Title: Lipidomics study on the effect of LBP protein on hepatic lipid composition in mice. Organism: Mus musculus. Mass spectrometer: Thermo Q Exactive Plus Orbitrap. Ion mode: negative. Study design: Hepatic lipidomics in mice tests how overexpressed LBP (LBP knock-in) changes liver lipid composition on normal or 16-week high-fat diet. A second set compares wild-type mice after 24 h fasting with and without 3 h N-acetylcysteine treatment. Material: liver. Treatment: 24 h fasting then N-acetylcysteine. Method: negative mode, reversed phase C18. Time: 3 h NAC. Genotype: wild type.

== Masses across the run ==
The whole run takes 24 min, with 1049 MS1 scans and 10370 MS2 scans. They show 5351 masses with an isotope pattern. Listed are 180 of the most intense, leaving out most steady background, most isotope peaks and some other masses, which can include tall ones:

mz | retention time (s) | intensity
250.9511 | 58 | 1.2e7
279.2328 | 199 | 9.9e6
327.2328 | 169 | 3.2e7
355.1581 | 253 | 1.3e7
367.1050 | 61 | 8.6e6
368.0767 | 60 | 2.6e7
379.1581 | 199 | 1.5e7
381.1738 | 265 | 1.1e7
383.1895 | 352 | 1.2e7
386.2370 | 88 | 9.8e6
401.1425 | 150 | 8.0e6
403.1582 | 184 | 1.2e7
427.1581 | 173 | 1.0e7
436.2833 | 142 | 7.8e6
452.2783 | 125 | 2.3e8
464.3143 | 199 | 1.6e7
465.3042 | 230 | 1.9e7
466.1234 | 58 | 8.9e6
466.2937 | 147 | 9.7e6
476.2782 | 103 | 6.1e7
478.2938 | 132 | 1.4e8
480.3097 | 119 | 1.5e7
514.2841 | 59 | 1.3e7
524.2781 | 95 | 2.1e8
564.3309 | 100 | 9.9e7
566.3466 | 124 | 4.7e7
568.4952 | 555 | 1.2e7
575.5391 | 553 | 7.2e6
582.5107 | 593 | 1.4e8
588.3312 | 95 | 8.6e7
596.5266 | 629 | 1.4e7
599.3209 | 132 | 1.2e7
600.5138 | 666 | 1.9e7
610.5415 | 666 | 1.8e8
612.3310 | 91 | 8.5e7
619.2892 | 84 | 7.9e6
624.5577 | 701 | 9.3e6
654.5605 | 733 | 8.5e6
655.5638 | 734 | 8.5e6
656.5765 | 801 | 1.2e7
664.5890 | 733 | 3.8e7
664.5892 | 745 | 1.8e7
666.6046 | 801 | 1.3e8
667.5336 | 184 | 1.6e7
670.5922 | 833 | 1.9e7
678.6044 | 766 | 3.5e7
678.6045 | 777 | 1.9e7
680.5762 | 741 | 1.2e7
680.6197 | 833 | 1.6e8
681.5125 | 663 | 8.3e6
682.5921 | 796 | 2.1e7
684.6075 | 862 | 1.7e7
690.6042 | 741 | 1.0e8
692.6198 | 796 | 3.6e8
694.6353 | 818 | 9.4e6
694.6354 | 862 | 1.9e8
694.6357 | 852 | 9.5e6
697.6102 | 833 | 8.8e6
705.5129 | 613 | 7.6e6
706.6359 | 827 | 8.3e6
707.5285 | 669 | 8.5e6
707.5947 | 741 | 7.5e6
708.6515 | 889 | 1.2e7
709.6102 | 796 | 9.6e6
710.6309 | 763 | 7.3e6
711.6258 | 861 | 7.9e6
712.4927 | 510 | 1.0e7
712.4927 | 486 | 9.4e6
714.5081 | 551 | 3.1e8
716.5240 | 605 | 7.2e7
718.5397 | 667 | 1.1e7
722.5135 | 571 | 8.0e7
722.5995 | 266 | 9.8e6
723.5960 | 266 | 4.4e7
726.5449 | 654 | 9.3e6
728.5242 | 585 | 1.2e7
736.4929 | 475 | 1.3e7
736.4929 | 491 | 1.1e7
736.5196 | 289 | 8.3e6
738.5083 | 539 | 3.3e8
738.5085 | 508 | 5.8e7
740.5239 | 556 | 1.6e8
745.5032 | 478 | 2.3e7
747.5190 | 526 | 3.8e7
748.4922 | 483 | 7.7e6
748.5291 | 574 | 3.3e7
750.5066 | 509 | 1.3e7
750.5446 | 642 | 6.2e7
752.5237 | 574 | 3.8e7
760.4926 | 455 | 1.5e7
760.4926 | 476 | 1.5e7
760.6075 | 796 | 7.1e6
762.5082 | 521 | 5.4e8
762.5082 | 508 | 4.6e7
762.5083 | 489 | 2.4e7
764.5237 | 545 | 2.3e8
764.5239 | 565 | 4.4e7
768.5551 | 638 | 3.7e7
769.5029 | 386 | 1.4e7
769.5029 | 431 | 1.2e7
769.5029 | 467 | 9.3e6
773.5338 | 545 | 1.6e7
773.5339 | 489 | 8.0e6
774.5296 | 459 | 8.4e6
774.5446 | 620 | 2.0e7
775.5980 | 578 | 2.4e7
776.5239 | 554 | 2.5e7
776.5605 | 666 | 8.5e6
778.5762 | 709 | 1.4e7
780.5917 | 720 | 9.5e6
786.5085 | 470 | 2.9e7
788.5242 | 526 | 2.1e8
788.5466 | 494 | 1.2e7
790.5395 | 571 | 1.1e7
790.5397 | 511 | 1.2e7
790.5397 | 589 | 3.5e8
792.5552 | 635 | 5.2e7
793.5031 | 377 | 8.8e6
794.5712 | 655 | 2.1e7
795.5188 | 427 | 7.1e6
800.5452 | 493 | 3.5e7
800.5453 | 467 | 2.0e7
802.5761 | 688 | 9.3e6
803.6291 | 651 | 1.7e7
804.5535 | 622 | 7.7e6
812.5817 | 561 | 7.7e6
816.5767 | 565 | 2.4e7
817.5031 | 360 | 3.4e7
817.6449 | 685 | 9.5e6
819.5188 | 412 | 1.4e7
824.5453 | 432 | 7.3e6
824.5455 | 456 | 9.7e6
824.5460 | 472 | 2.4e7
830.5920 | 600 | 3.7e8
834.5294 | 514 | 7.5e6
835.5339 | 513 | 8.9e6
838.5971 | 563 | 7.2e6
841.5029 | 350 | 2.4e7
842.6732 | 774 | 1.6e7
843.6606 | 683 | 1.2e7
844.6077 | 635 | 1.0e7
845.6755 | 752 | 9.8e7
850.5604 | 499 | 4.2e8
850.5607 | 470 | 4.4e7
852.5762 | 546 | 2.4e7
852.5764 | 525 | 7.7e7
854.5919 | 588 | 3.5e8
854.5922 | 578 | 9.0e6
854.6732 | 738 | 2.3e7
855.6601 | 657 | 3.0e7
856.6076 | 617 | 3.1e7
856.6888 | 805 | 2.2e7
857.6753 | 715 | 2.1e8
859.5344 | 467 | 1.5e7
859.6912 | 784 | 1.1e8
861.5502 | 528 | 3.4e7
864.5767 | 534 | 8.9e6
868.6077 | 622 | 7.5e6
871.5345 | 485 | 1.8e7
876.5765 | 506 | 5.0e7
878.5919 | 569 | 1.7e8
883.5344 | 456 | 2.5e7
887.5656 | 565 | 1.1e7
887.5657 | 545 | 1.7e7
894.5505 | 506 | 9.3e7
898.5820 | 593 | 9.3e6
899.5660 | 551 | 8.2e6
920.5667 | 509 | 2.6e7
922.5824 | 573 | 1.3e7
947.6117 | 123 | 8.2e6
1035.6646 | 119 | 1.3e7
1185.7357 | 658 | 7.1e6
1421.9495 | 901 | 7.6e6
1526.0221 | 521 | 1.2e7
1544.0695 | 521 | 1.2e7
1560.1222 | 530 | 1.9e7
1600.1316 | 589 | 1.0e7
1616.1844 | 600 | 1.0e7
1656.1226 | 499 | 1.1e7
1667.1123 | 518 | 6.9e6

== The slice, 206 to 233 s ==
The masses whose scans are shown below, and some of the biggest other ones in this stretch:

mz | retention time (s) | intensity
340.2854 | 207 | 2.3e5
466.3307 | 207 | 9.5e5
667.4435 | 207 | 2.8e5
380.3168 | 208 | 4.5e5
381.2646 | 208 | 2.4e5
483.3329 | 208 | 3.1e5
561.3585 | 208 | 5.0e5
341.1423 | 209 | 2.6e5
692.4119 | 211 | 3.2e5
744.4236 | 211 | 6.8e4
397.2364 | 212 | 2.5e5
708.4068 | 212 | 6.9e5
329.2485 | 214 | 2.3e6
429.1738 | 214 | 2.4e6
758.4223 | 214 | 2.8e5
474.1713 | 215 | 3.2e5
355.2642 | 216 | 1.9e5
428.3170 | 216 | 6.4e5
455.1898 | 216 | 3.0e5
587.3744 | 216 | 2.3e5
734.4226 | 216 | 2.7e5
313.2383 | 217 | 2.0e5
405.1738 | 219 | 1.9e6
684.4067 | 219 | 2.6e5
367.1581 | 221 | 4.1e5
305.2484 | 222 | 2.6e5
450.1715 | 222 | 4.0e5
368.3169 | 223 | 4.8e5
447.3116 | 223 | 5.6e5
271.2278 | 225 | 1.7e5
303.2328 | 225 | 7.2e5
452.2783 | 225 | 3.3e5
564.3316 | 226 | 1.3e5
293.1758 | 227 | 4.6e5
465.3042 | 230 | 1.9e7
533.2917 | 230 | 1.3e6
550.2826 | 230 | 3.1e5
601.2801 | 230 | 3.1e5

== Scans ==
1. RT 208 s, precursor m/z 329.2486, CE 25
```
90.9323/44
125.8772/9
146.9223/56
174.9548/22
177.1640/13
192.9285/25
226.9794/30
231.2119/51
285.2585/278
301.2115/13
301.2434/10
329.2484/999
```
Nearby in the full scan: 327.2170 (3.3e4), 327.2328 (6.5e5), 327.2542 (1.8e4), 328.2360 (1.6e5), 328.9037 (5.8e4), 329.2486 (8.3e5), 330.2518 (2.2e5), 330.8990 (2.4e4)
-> Neutral losses: CO2 to 285.2585. Probably FA 22:5, C22H34O2, as [M-H]-.

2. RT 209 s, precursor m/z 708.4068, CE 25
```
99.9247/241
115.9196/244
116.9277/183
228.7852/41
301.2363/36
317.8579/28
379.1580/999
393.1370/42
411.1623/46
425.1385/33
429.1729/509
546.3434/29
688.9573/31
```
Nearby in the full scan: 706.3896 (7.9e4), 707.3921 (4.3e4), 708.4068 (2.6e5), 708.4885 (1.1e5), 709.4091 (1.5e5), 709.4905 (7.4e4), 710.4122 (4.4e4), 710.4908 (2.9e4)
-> No formula scored well. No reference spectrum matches.

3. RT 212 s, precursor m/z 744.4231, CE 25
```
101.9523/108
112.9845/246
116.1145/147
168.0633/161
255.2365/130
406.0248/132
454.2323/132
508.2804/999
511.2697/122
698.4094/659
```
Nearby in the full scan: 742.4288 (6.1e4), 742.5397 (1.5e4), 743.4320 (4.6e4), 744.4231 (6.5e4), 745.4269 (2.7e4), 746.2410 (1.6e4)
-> Best ion formula, uncertain: C43H58N3O8-.

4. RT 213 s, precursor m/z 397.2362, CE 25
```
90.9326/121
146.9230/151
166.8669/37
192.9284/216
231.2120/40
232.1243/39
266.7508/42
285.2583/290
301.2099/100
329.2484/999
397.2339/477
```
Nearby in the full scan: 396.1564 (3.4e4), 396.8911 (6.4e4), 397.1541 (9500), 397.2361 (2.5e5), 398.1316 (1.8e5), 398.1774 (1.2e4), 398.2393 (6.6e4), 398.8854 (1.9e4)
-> Comes out with scan 1, and together they fit one molecule, C22H34O2, as [M-H]- there and [M-H+HCOONa]- here. Probably FA 22:5, C22H34O2, as [M-H+HCOONa]-. Another ion of the same compound would help confirm this.

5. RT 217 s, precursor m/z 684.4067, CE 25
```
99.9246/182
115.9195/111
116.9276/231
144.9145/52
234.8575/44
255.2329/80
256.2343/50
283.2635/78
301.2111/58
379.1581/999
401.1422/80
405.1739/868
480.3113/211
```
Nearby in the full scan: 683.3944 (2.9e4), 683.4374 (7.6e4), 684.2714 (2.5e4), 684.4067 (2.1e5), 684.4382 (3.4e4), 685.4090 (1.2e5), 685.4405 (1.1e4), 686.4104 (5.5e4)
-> Formula candidates: C46H54NO4-, score 0.23. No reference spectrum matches.

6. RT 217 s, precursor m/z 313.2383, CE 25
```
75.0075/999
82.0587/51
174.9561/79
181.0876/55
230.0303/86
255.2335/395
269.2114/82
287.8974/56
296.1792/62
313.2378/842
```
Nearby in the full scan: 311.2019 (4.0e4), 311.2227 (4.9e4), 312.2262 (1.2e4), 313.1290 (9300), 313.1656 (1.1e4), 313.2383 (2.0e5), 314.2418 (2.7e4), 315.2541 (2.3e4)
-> Likely formula C18H34O4 ([M-H]-, ion C18H33O4-).

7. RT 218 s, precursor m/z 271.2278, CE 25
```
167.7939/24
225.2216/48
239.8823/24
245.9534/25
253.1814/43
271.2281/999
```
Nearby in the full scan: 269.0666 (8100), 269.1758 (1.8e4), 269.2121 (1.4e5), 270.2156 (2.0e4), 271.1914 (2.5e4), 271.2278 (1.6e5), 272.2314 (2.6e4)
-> Neutral losses: CH2O2 to 225.2216. The ion is C16H31O3-.

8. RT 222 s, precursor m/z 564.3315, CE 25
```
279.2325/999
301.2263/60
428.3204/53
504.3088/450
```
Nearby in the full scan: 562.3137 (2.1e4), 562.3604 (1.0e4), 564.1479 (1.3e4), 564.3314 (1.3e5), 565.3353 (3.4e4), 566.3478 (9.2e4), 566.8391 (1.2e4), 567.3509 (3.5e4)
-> Neutral losses: C2H4O2 to 504.3088. Likely formula C26H50NO7P ([M+HCOO]-, ion C27H51NO9P-). Likely class: Glycerophospholipids.

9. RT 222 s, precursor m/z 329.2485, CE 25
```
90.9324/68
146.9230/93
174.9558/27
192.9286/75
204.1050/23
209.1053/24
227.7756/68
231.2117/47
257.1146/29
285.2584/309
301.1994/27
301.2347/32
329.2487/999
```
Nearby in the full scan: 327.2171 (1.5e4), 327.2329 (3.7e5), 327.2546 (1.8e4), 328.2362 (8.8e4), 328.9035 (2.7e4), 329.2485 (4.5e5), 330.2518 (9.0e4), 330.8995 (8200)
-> Neutral losses: CO2 to 285.2584. Best ion formula, uncertain: C22H33O2-. This scan alone may not settle the call.

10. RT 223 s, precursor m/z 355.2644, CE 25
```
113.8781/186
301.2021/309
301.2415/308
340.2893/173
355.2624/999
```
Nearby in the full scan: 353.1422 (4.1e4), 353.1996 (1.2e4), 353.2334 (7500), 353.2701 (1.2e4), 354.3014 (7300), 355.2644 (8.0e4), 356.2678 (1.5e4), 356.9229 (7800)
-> Best ion formula, uncertain: C24H35O2-. This scan alone may not settle the call.

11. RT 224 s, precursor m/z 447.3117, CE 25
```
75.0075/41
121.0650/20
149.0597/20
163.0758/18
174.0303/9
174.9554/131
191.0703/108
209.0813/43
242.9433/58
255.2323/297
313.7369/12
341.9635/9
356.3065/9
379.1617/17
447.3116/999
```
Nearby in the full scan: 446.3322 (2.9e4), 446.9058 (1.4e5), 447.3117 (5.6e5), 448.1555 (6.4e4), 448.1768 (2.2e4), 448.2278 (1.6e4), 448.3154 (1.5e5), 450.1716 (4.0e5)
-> Best ion formula, uncertain: C27H43O5-.

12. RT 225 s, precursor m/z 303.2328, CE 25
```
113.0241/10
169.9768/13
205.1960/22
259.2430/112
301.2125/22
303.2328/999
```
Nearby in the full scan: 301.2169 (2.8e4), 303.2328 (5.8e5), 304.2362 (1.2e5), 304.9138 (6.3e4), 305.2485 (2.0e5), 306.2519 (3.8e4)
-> Neutral losses: CO2 to 259.2430. Likely formula C20H32O2 ([M-H]-, ion C20H31O2-). Likely class: Fatty Acyls.

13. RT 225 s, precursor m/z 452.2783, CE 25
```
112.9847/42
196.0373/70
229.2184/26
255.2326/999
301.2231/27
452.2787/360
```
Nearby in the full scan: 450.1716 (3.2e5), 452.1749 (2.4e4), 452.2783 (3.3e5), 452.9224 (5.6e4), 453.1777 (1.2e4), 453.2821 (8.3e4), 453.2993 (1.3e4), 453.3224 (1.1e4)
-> Level 3: LPE 16:0 | C21H44NO7P | [M-H]-.

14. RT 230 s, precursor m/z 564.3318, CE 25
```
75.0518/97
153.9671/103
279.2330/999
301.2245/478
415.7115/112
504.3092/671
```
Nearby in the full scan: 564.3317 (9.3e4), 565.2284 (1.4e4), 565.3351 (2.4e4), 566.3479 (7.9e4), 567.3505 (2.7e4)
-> lysophosphatidylcholine; LPC 18:2; C26H50NO7P; [M+HCOO]-. The chain is known only by its carbons and double bonds.

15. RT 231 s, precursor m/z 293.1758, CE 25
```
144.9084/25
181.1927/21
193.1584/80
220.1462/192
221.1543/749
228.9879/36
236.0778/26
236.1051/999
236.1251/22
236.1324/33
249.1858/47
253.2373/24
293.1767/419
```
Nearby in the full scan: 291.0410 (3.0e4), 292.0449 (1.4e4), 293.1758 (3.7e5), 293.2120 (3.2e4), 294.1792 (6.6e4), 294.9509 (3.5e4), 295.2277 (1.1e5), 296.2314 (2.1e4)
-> The ion is C17H25O4-.

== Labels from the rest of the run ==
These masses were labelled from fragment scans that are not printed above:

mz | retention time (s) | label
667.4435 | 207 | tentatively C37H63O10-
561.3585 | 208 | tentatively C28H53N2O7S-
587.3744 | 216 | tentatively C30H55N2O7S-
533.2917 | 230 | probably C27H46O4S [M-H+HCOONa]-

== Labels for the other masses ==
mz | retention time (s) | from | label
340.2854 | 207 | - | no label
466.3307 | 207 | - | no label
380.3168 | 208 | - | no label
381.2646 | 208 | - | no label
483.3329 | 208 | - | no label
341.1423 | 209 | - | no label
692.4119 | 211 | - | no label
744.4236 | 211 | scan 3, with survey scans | probably an isotope peak of 742.4283, and not the ion that its scan alone suggests
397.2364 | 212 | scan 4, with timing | probably [M-H+HCOONa]- of the molecule that gives 329.2485 (likely FA 22:5)
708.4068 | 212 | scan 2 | no label
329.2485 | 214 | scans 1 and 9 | likely FA 22:5, C22H34O2 [M-H]-
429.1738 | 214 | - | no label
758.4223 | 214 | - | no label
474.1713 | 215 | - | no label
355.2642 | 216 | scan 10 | tentatively C24H35O2-
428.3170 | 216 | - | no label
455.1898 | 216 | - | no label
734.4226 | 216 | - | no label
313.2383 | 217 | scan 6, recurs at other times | probably C18H34O4 [M-H]- (perhaps background, or a peak's tail)
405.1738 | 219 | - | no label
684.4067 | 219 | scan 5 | no label
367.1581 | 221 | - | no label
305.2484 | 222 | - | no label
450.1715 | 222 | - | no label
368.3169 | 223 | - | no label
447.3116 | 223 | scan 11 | tentatively C27H43O5-
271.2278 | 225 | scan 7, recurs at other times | probably C16H31O3- (perhaps background, or a peak's tail)
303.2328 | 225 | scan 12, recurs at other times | probably C20H32O2 [M-H]- (perhaps background, or a peak's tail)
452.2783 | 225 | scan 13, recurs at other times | LPE 16:0, C21H44NO7P [M-H]- (perhaps background, or a peak's tail)
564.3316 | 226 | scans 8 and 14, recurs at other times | LPC 18:2, C26H50NO7P [M+HCOO]- (perhaps background, or a peak's tail)
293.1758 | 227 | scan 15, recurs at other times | C17H25O4- (perhaps background, or a peak's tail)
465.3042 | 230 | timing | probably [M-H]- of the molecule that gives 533.2917 (C27H46O4S)
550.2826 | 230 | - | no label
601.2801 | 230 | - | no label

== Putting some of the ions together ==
- At 214 s, 2 masses probably come from one molecule, likely FA 22:5 (C22H34O2): 329.2485 [M-H]- and 397.2364 [M-H+HCOONa]-.
- At 230 s, 2 masses probably come from one molecule, C27H46O4S: 533.2917 [M-H+HCOONa]- and 465.3042 [M-H]-.